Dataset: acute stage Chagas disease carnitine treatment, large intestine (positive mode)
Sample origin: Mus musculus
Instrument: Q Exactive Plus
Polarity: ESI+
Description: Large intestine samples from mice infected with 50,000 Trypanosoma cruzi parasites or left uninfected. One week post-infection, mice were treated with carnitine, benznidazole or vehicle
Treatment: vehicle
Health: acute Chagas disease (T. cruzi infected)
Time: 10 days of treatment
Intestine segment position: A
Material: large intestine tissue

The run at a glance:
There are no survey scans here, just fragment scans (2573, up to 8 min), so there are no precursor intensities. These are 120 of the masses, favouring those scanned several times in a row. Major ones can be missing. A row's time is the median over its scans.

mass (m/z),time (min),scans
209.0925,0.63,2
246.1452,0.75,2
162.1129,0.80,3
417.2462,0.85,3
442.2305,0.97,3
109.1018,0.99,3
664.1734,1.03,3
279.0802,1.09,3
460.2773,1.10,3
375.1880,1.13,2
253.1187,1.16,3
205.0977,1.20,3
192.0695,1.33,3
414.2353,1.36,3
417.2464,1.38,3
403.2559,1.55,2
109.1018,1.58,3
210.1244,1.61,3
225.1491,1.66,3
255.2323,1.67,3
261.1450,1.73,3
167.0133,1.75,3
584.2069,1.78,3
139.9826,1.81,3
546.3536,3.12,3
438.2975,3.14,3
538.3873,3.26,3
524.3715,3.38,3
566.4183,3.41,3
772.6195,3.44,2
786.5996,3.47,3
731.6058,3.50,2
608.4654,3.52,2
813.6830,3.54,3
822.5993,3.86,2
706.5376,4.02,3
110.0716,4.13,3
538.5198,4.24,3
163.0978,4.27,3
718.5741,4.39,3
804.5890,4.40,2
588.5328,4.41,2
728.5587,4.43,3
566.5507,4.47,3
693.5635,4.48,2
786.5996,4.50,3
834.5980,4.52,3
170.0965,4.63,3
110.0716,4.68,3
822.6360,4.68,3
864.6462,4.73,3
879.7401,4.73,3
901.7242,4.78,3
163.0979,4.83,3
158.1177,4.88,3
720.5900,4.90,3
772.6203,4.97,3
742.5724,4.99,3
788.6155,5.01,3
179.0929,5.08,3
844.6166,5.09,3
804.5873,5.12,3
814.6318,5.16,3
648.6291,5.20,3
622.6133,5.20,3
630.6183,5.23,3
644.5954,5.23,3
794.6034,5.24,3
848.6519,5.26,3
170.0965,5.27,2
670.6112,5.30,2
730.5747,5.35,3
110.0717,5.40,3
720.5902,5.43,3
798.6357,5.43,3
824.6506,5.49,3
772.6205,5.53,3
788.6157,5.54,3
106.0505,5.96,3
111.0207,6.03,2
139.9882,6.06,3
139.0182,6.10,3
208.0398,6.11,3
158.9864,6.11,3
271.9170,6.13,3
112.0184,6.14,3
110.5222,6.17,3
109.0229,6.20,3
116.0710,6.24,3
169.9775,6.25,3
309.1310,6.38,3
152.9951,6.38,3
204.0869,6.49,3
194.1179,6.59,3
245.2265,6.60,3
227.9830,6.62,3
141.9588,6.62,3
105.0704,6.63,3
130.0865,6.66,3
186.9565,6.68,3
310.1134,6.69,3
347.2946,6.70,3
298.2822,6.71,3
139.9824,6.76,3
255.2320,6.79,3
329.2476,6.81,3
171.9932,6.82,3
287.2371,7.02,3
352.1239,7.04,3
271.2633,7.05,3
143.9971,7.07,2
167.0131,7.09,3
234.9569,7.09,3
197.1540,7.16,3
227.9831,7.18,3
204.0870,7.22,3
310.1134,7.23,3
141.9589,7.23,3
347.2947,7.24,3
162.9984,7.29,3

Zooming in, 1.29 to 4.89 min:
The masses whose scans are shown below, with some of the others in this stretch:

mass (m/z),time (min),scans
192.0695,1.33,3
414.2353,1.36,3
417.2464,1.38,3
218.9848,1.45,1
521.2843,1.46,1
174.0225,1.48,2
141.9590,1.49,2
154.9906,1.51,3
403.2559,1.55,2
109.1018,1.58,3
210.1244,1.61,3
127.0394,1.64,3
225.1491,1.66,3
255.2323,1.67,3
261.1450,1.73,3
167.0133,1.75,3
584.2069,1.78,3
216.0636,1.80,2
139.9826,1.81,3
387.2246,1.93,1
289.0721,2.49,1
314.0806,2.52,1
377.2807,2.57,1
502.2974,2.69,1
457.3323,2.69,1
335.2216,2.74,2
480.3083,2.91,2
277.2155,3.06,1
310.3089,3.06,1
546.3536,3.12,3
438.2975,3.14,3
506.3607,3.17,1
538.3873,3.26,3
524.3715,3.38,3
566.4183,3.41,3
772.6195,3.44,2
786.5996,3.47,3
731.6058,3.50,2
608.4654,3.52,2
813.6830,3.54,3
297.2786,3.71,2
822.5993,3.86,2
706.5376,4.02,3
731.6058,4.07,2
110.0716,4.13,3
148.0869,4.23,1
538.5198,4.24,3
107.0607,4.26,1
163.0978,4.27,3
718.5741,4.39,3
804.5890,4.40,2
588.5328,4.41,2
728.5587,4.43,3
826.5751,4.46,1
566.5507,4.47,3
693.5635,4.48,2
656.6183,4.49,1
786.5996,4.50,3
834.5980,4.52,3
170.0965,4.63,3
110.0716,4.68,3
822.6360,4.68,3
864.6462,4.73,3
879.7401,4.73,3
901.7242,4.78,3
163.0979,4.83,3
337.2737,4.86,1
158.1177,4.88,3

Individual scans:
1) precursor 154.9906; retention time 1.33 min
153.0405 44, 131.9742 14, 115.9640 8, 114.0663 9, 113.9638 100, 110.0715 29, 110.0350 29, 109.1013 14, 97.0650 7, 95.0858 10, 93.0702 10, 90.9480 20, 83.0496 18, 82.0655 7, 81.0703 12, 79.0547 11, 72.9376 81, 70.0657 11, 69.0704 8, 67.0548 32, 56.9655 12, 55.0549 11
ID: Probably not a sample metabolite as such: iron adduct ion, FeC4H7N2O+. Estimated probability 0.94.

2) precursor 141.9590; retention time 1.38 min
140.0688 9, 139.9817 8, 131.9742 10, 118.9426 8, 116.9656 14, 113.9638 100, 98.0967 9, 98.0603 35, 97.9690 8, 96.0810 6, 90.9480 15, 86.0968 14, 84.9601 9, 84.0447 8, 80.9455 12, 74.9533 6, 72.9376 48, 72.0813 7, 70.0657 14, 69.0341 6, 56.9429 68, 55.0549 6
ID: Probably not a sample metabolite as such: iron adduct ion, FeC3H4NO2+. Estimated probability 0.97.

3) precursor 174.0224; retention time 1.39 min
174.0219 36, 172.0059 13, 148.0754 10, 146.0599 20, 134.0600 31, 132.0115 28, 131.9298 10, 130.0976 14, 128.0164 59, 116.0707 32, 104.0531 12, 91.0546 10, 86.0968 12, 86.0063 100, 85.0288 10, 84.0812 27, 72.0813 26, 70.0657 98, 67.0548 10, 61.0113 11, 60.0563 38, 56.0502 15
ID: Best ion formula, uncertain: C6H8NO3S+. A better scan would help confirm this. Estimated probability 0.54.
Candidates for C6H7NO3S [M+H]+, with the chance of each:
7-oxo-4-thia-1-azabicyclo[3.2.0]heptane-2-carboxylic acid, O=C(O)C1CSC2CC(=O)N21 (0.08)
CC(=O)C1=NC(C(=O)O)CS1 (in silico) (0.07)
something else (0.85)
Peak formulas, by exact mass:
174.0219 = C6H8NO3S+ (precursor)
132.0115 = C4H6NO2S+
128.0164 = C5H6NOS+
86.0063 = C3H4NS+
85.0288 = C4H5O2+
70.0657 = C4H8N+
67.0548 = C5H7+
61.0113 = C2H5S+
56.0502 = C3H6N+

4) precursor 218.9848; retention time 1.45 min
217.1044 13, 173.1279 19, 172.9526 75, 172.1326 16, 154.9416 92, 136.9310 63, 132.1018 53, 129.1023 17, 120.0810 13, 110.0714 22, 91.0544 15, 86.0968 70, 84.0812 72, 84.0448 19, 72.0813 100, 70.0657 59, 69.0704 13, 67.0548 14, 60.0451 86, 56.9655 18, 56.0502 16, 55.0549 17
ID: Likely inorganic or metal-containing ion. A better scan would help confirm this. Estimated probability 0.78.

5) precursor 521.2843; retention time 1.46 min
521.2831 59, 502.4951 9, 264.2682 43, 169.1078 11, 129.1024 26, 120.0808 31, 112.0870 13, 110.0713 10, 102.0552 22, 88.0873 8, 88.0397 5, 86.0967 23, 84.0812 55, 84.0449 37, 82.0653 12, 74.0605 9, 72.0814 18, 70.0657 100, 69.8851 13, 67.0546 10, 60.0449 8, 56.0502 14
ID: By mass alone: 120.0808 C8H10N+, 112.0870 C5H10N3+, 110.0713 C5H8N3+, 102.0552 C4H8NO2+, 88.0873 C3H10N3+, 88.0397 C3H6NO2+, 86.0967 C5H12N+, 84.0812 C5H10N+, 84.0449 C4H6NO+, 82.0653 C5H8N+, 74.0605 C3H8NO+, 72.0814 C4H10N+, 70.0657 C4H8N+, 67.0546 C5H7+, 60.0449 C2H6NO+, 56.0502 C3H6N+. No formula scored well. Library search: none.

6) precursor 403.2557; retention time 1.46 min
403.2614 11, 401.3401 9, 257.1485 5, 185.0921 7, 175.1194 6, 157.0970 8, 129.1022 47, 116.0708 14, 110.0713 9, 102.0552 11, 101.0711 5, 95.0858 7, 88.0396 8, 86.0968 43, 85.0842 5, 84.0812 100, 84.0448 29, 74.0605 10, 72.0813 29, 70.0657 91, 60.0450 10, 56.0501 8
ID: By mass alone: 116.0708 C5H10NO2+, 110.0713 C5H8N3+, 102.0552 C4H8NO2+, 101.0711 C4H9N2O+, 95.0858 C7H11+, 88.0396 C3H6NO2+, 86.0968 C5H12N+, 84.0812 C5H10N+, 84.0448 C4H6NO+, 74.0605 C3H8NO+, 72.0813 C4H10N+, 70.0657 C4H8N+, 60.0450 C2H6NO+, 56.0501 C3H6N+. Formula candidates: C18H35N4O6+, score 0.22. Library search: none.

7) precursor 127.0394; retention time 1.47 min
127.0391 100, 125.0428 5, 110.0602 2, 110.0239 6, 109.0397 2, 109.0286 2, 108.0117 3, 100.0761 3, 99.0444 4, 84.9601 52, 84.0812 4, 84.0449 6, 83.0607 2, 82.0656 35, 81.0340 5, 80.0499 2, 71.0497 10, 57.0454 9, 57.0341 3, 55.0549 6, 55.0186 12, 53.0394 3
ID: Best ion formula, uncertain: C6H7O3+. Another ion of the same compound would help confirm this.

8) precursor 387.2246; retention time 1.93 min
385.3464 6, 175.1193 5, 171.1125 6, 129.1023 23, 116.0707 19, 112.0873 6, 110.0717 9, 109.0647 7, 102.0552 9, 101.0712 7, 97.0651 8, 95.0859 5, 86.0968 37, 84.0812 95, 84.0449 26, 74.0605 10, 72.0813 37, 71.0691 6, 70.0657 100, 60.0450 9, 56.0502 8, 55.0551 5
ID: Best ion formula, uncertain: C17H31N4O6+. Estimated probability 0.69.
Peak formulas, by exact mass:
175.1193 = C6H15N4O2+
171.1125 = C8H15N2O2+
129.1023 = C6H13N2O+
116.0707 = C5H10NO2+
112.0873 = C5H10N3+
110.0717 = C5H8N3+
109.0647 = C7H9O+
102.0552 = C4H8NO2+
101.0712 = C4H9N2O+
97.0651 = C6H9O+
95.0859 = C7H11+
86.0968 = C5H12N+
84.0812 = C5H10N+
84.0449 = C4H6NO+
74.0605 = C3H8NO+
72.0813 = C4H10N+
70.0657 = C4H8N+
60.0450 = C2H6NO+
56.0502 = C3H6N+
55.0551 = C4H7+

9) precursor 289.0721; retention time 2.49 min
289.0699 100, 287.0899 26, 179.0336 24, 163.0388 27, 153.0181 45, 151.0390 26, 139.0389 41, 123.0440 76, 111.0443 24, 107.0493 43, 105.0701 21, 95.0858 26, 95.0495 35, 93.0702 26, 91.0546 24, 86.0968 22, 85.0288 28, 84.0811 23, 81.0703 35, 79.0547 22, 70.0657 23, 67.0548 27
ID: By mass alone: 105.0701 C8H9+, 95.0495 C6H7O+, 93.0702 C7H9+, 91.0546 C7H7+, 86.0968 C5H12N+, 85.0288 C4H5O2+, 84.0811 C5H10N+, 81.0703 C6H9+, 79.0547 C6H7+, 70.0657 C4H8N+, 67.0548 C5H7+. No formula scored well. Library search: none.

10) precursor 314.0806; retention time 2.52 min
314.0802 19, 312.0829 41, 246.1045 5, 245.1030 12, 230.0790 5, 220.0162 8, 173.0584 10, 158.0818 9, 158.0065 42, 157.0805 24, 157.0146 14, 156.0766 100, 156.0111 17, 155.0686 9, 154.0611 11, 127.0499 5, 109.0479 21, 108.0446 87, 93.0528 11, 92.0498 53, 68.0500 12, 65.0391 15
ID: Formula candidates: C12H16N3O5S+, score 0.63. If right, neutral C12H15N3O5S, [M+H]+. Under C12H16N3O5S+: peaks explained: 156.0766 C6H10N3O2+, 156.0111 C6H6NO2S+, 154.0611 C6H8N3O2+, 127.0499 C5H7N2O2+, 108.0446 C6H6NO+, 92.0498 C6H6N+, 68.0500 C4H6N+, 65.0391 C5H5+. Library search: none.

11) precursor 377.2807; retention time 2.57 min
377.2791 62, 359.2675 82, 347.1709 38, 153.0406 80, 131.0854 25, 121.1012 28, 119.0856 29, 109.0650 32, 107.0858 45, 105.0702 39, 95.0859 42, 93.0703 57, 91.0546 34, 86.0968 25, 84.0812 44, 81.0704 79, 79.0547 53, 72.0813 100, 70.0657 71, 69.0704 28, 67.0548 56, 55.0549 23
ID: Best ion formula, uncertain: C22H37N2O3+. Estimated probability 0.84.
Candidates for C22H36N2O3 [M+H]+, with the chance of each:
CCC=CC=C1C(=O)C=CC1(O)CCCCCCCC(=O)NCCCCN (in silico) (0.07)
CCC=CCC1(O)C(=O)C=CC1CC=CCCCCC(=O)NCCCCN (in silico) (0.03)
something else (0.90)
Peak formulas, by exact mass:
377.2791 = C22H37N2O3+ (precursor)
131.0854 = C10H11+
121.1012 = C9H13+
119.0856 = C9H11+
109.0650 = C7H9O+
107.0858 = C8H11+
105.0702 = C8H9+
95.0859 = C7H11+
93.0703 = C7H9+
91.0546 = C7H7+
86.0968 = C5H12N+
84.0812 = C5H10N+
81.0704 = C6H9+
79.0547 = C6H7+
72.0813 = C4H10N+
70.0657 = C4H8N+
69.0704 = C5H9+
67.0548 = C5H7+
55.0549 = C4H7+

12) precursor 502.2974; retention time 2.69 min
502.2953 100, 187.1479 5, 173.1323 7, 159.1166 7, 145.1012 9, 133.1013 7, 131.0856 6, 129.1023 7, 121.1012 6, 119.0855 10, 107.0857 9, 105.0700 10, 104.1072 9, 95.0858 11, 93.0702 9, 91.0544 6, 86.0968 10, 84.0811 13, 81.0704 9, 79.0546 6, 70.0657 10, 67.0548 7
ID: Likely formula C27H45NO4S ([M+Na]+, ion C27H45NNaO4S+). Estimated probability 0.81. Class: Steroids and steroid derivatives. Another ion of the same compound would help confirm this.
Peak formulas, by exact mass:
502.2953 = C27H45NNaO4S+ (precursor)
187.1479 = C14H19+
173.1323 = C13H17+
159.1166 = C12H15+
145.1012 = C11H13+
133.1013 = C10H13+
131.0856 = C10H11+
121.1012 = C9H13+
119.0855 = C9H11+
107.0857 = C8H11+
105.0700 = C8H9+
104.1072 = C5H14NO+
95.0858 = C7H11+
93.0702 = C7H9+
91.0544 = C7H7+
86.0968 = C5H12N+
84.0811 = C5H10N+
81.0704 = C6H9+
79.0546 = C6H7+
70.0657 = C4H8N+
67.0548 = C5H7+

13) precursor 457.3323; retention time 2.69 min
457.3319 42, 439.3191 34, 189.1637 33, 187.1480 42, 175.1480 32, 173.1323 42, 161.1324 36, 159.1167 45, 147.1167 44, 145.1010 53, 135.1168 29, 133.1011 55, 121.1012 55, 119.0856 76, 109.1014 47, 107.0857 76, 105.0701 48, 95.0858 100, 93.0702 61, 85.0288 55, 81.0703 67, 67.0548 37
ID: By mass alone: 173.1323 C13H17+, 161.1324 C12H17+, 159.1167 C12H15+, 147.1167 C11H15+, 145.1010 C11H13+, 135.1168 C10H15+, 133.1011 C10H13+, 121.1012 C9H13+, 119.0856 C9H11+, 109.1014 C8H13+, 107.0857 C8H11+, 105.0701 C8H9+, 95.0858 C7H11+, 93.0702 C7H9+, 85.0288 C4H5O2+, 81.0703 C6H9+, 67.0548 C5H7+. No formula scored well. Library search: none.

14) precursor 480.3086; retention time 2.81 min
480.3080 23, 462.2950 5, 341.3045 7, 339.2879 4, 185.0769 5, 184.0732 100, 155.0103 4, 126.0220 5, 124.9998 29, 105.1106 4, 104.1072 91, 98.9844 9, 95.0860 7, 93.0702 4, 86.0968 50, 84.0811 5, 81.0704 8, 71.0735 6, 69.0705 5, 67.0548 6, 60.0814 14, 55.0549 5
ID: Likely formula C23H46NO7P ([M+H]+, ion C23H47NO7P+). Estimated probability 0.94.
Peak formulas, by exact mass:
480.3080 = C23H47NO7P+ (precursor)
341.3045 = C21H41O3+
184.0732 = C5H15NO4P+
155.0103 = C3H8O5P+
124.9998 = C2H6O4P+
104.1072 = C5H14NO+
98.9844 = H4O4P+
95.0860 = C7H11+
93.0702 = C7H9+
86.0968 = C5H12N+
84.0811 = C5H10N+
81.0704 = C6H9+
69.0705 = C5H9+
67.0548 = C5H7+
60.0814 = C3H10N+
55.0549 = C4H7+

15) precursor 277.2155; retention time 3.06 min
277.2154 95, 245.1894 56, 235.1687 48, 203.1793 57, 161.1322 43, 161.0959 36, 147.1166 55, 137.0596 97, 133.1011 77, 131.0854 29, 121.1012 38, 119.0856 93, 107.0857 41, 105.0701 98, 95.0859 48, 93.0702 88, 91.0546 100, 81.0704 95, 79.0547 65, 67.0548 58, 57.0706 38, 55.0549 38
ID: Ion formula C18H29O2+; adduct and structure open. Estimated probability 0.97.
Peak formulas, by exact mass:
277.2154 = C18H29O2+ (precursor)
245.1894 = C17H25O+
235.1687 = C15H23O2+
203.1793 = C15H23+
161.1322 = C12H17+
161.0959 = C11H13O+
147.1166 = C11H15+
137.0596 = C8H9O2+
133.1011 = C10H13+
131.0854 = C10H11+
121.1012 = C9H13+
119.0856 = C9H11+
107.0857 = C8H11+
105.0701 = C8H9+
95.0859 = C7H11+
93.0702 = C7H9+
91.0546 = C7H7+
81.0704 = C6H9+
79.0547 = C6H7+
67.0548 = C5H7+
57.0706 = C4H9+
55.0549 = C4H7+

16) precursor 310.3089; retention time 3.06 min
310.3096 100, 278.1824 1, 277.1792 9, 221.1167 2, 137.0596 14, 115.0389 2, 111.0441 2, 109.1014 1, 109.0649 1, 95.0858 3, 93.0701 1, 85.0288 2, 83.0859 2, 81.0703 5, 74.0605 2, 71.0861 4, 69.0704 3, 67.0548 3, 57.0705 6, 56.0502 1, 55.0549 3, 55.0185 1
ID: By mass alone: 109.1014 C8H13+, 95.0858 C7H11+, 93.0701 C7H9+, 85.0288 C4H5O2+, 83.0859 C6H11+, 81.0703 C6H9+, 74.0605 C3H8NO+, 71.0861 C5H11+, 69.0704 C5H9+, 67.0548 C5H7+, 57.0705 C4H9+, 56.0502 C3H6N+, 55.0549 C4H7+, 55.0185 C3H3O+. No formula scored well. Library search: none.

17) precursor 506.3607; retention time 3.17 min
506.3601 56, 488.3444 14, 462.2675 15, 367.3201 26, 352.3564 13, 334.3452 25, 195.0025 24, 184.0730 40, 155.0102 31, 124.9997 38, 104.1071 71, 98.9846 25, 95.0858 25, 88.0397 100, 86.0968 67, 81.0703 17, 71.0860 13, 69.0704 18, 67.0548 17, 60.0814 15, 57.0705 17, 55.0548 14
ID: Best ion formula, uncertain: C26H53NO6P+. Estimated probability 0.53.
Peak formulas, by exact mass:
506.3601 = C26H53NO6P+ (precursor)
367.3201 = C23H43O3+
352.3564 = C23H46NO+
184.0730 = C5H15NO4P+
155.0102 = C3H8O5P+
124.9997 = C2H6O4P+
104.1071 = C5H14NO+
98.9846 = H4O4P+
95.0858 = C7H11+
88.0397 = C3H6NO2+
86.0968 = C5H12N+
81.0703 = C6H9+
71.0860 = C5H11+
69.0704 = C5H9+
67.0548 = C5H7+
60.0814 = C3H10N+
57.0705 = C4H9+
55.0548 = C4H7+

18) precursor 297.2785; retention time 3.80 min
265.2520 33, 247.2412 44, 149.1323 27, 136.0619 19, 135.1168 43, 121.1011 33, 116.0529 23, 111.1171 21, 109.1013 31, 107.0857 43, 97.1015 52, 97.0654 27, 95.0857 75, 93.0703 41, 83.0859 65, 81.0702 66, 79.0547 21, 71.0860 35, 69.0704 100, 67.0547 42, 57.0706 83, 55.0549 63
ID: Tentatively the lipid FA 18:1 methyl ester (C19H36O2, [M+H]+). Estimated probability 0.64.
Peak formulas, by exact mass:
265.2520 = C18H33O+
247.2412 = C18H31+
149.1323 = C11H17+
135.1168 = C10H15+
121.1011 = C9H13+
111.1171 = C8H15+
109.1013 = C8H13+
107.0857 = C8H11+
97.1015 = C7H13+
97.0654 = C6H9O+
95.0857 = C7H11+
93.0703 = C7H9+
83.0859 = C6H11+
81.0702 = C6H9+
79.0547 = C6H7+
71.0860 = C5H11+
69.0704 = C5H9+
67.0547 = C5H7+
57.0706 = C4H9+
55.0549 = C4H7+

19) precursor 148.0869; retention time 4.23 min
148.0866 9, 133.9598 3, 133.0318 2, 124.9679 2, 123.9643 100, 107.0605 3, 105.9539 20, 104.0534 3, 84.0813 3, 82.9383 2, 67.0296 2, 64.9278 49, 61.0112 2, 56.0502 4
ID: Best ion formula, uncertain: C8H10N3+. Some main peaks are unassigned, so the spectrum may be mixed.

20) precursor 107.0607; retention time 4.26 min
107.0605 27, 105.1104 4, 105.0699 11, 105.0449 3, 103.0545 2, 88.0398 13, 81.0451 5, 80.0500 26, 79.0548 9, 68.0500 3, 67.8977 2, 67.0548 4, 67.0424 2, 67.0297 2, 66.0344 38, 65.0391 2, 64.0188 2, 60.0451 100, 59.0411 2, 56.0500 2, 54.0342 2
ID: Best ion formula, uncertain: C6H7N2+. Possibly formed in the source. Some main peaks are unassigned, so the spectrum may be mixed.

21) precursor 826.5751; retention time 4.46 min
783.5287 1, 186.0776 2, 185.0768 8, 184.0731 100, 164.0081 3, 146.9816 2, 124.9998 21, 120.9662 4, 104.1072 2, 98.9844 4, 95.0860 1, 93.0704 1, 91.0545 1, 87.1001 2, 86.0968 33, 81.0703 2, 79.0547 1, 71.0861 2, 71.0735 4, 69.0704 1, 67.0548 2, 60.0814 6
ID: Best ion formula, uncertain: C47H82NNaO7P+. Estimated probability 0.74.
Peak formulas, by exact mass:
86.0968 = C5H12N+
60.0814 = C3H10N+

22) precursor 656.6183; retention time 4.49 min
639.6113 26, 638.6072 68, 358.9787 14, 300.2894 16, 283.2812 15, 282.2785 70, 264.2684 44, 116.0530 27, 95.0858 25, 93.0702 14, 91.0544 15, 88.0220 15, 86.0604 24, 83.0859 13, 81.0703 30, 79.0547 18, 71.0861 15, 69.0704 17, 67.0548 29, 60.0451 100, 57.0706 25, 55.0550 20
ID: Tentatively the lipid Cer 40:0;O4 (C40H81NO5, [M+H]+). Estimated probability 0.56.
Peak formulas, by exact mass:
638.6072 = C40H80NO4+
300.2894 = C18H38NO2+
282.2785 = C18H36NO+
264.2684 = C18H34N+
95.0858 = C7H11+
93.0702 = C7H9+
91.0544 = C7H7+
86.0604 = C4H8NO+
83.0859 = C6H11+
81.0703 = C6H9+
79.0547 = C6H7+
71.0861 = C5H11+
69.0704 = C5H9+
67.0548 = C5H7+
60.0451 = C2H6NO+
57.0706 = C4H9+
55.0550 = C4H7+

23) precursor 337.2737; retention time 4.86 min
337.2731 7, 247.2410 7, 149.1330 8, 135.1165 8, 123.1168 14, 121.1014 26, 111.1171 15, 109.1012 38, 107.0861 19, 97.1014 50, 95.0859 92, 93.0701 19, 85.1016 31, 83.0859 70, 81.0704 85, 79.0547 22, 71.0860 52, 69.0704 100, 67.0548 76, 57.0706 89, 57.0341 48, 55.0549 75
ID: Tentatively the lipid MG 18:2 (C21H38O4, [M+H-H2O]+). Estimated probability 0.62.
Peak formulas, by exact mass:
337.2731 = C21H37O3+ (precursor)
149.1330 = C11H17+
135.1165 = C10H15+
123.1168 = C9H15+
121.1014 = C9H13+
111.1171 = C8H15+
109.1012 = C8H13+
107.0861 = C8H11+
97.1014 = C7H13+
95.0859 = C7H11+
93.0701 = C7H9+
85.1016 = C6H13+
83.0859 = C6H11+
81.0704 = C6H9+
79.0547 = C6H7+
71.0860 = C5H11+
69.0704 = C5H9+
67.0548 = C5H7+
57.0706 = C4H9+
57.0341 = C3H5O+
55.0549 = C4H7+

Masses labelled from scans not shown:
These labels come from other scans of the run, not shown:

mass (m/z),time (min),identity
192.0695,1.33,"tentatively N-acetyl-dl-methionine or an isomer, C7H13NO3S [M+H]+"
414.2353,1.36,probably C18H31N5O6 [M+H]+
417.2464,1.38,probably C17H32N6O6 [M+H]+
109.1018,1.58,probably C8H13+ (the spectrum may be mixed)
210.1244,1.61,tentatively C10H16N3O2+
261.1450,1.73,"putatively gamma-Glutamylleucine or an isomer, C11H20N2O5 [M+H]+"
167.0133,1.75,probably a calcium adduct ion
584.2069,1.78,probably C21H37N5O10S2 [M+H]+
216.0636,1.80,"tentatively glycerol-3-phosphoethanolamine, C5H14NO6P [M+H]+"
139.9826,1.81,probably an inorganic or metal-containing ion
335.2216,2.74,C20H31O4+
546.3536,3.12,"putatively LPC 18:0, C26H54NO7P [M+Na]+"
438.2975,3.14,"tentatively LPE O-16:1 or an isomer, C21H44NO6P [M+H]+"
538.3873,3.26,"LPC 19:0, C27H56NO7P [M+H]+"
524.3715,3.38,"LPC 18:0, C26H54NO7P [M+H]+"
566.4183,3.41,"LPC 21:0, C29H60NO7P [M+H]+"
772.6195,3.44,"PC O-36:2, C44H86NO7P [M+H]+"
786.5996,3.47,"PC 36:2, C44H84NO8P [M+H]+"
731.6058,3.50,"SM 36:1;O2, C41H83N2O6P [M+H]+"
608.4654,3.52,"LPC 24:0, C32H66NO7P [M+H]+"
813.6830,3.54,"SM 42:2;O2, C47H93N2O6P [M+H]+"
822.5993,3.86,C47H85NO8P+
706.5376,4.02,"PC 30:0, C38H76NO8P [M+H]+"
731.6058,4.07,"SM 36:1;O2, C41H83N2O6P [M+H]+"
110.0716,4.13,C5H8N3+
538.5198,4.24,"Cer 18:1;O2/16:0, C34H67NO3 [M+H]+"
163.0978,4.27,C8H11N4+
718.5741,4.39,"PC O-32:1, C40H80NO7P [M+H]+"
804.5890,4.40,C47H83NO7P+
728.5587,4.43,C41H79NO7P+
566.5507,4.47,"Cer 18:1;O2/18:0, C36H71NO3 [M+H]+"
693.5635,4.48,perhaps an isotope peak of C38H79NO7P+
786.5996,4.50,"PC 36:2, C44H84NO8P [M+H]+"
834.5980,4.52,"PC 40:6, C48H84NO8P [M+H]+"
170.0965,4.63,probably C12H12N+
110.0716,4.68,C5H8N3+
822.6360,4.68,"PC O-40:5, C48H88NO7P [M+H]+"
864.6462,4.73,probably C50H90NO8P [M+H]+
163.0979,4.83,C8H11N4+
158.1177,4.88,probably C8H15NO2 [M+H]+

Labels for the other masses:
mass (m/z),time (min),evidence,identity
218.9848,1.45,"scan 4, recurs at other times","probably an inorganic or metal-containing ion (perhaps background, or a peak's tail)"
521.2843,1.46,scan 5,unassigned
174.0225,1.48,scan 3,tentatively C6H8NO3S+
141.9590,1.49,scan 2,probably an iron adduct ion
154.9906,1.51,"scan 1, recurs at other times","probably an iron adduct ion (perhaps background, or a peak's tail)"
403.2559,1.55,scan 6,unassigned
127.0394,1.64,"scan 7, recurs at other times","tentatively C6H7O3+ (perhaps background, or a peak's tail)"
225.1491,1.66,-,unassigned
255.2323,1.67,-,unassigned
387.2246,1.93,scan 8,tentatively C17H31N4O6+
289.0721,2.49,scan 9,unassigned
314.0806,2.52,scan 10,unassigned
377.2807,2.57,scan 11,tentatively C22H37N2O3+
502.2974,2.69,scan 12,probably C27H45NO4S [M+Na]+
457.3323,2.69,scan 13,unassigned
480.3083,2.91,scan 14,probably C23H46NO7P [M+H]+
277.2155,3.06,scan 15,C18H29O2+
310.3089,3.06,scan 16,unassigned
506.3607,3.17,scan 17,tentatively C26H53NO6P+
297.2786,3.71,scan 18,"tentatively FA 18:1 methyl ester, C19H36O2 [M+H]+"
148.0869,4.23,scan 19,tentatively C8H10N3+ (the spectrum may be mixed)
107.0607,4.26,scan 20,tentatively C6H7N2+ (the spectrum may be mixed)
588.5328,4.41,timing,probably [M+Na]+ of the molecule that gives 566.5507 (Cer 18:1;O2/18:0)
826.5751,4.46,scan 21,tentatively C47H82NNaO7P+
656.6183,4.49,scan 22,"tentatively Cer 40:0;O4, C40H81NO5 [M+H]+"
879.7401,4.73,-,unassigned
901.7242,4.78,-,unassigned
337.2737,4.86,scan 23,"tentatively MG 18:2, C21H38O4 [M+H-H2O]+"

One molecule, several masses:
- At 4.47 min, 2 masses probably come from one molecule, Cer 18:1;O2/18:0 (C36H71NO3): 566.5507 [M+H]+ and 588.5328 [M+Na]+.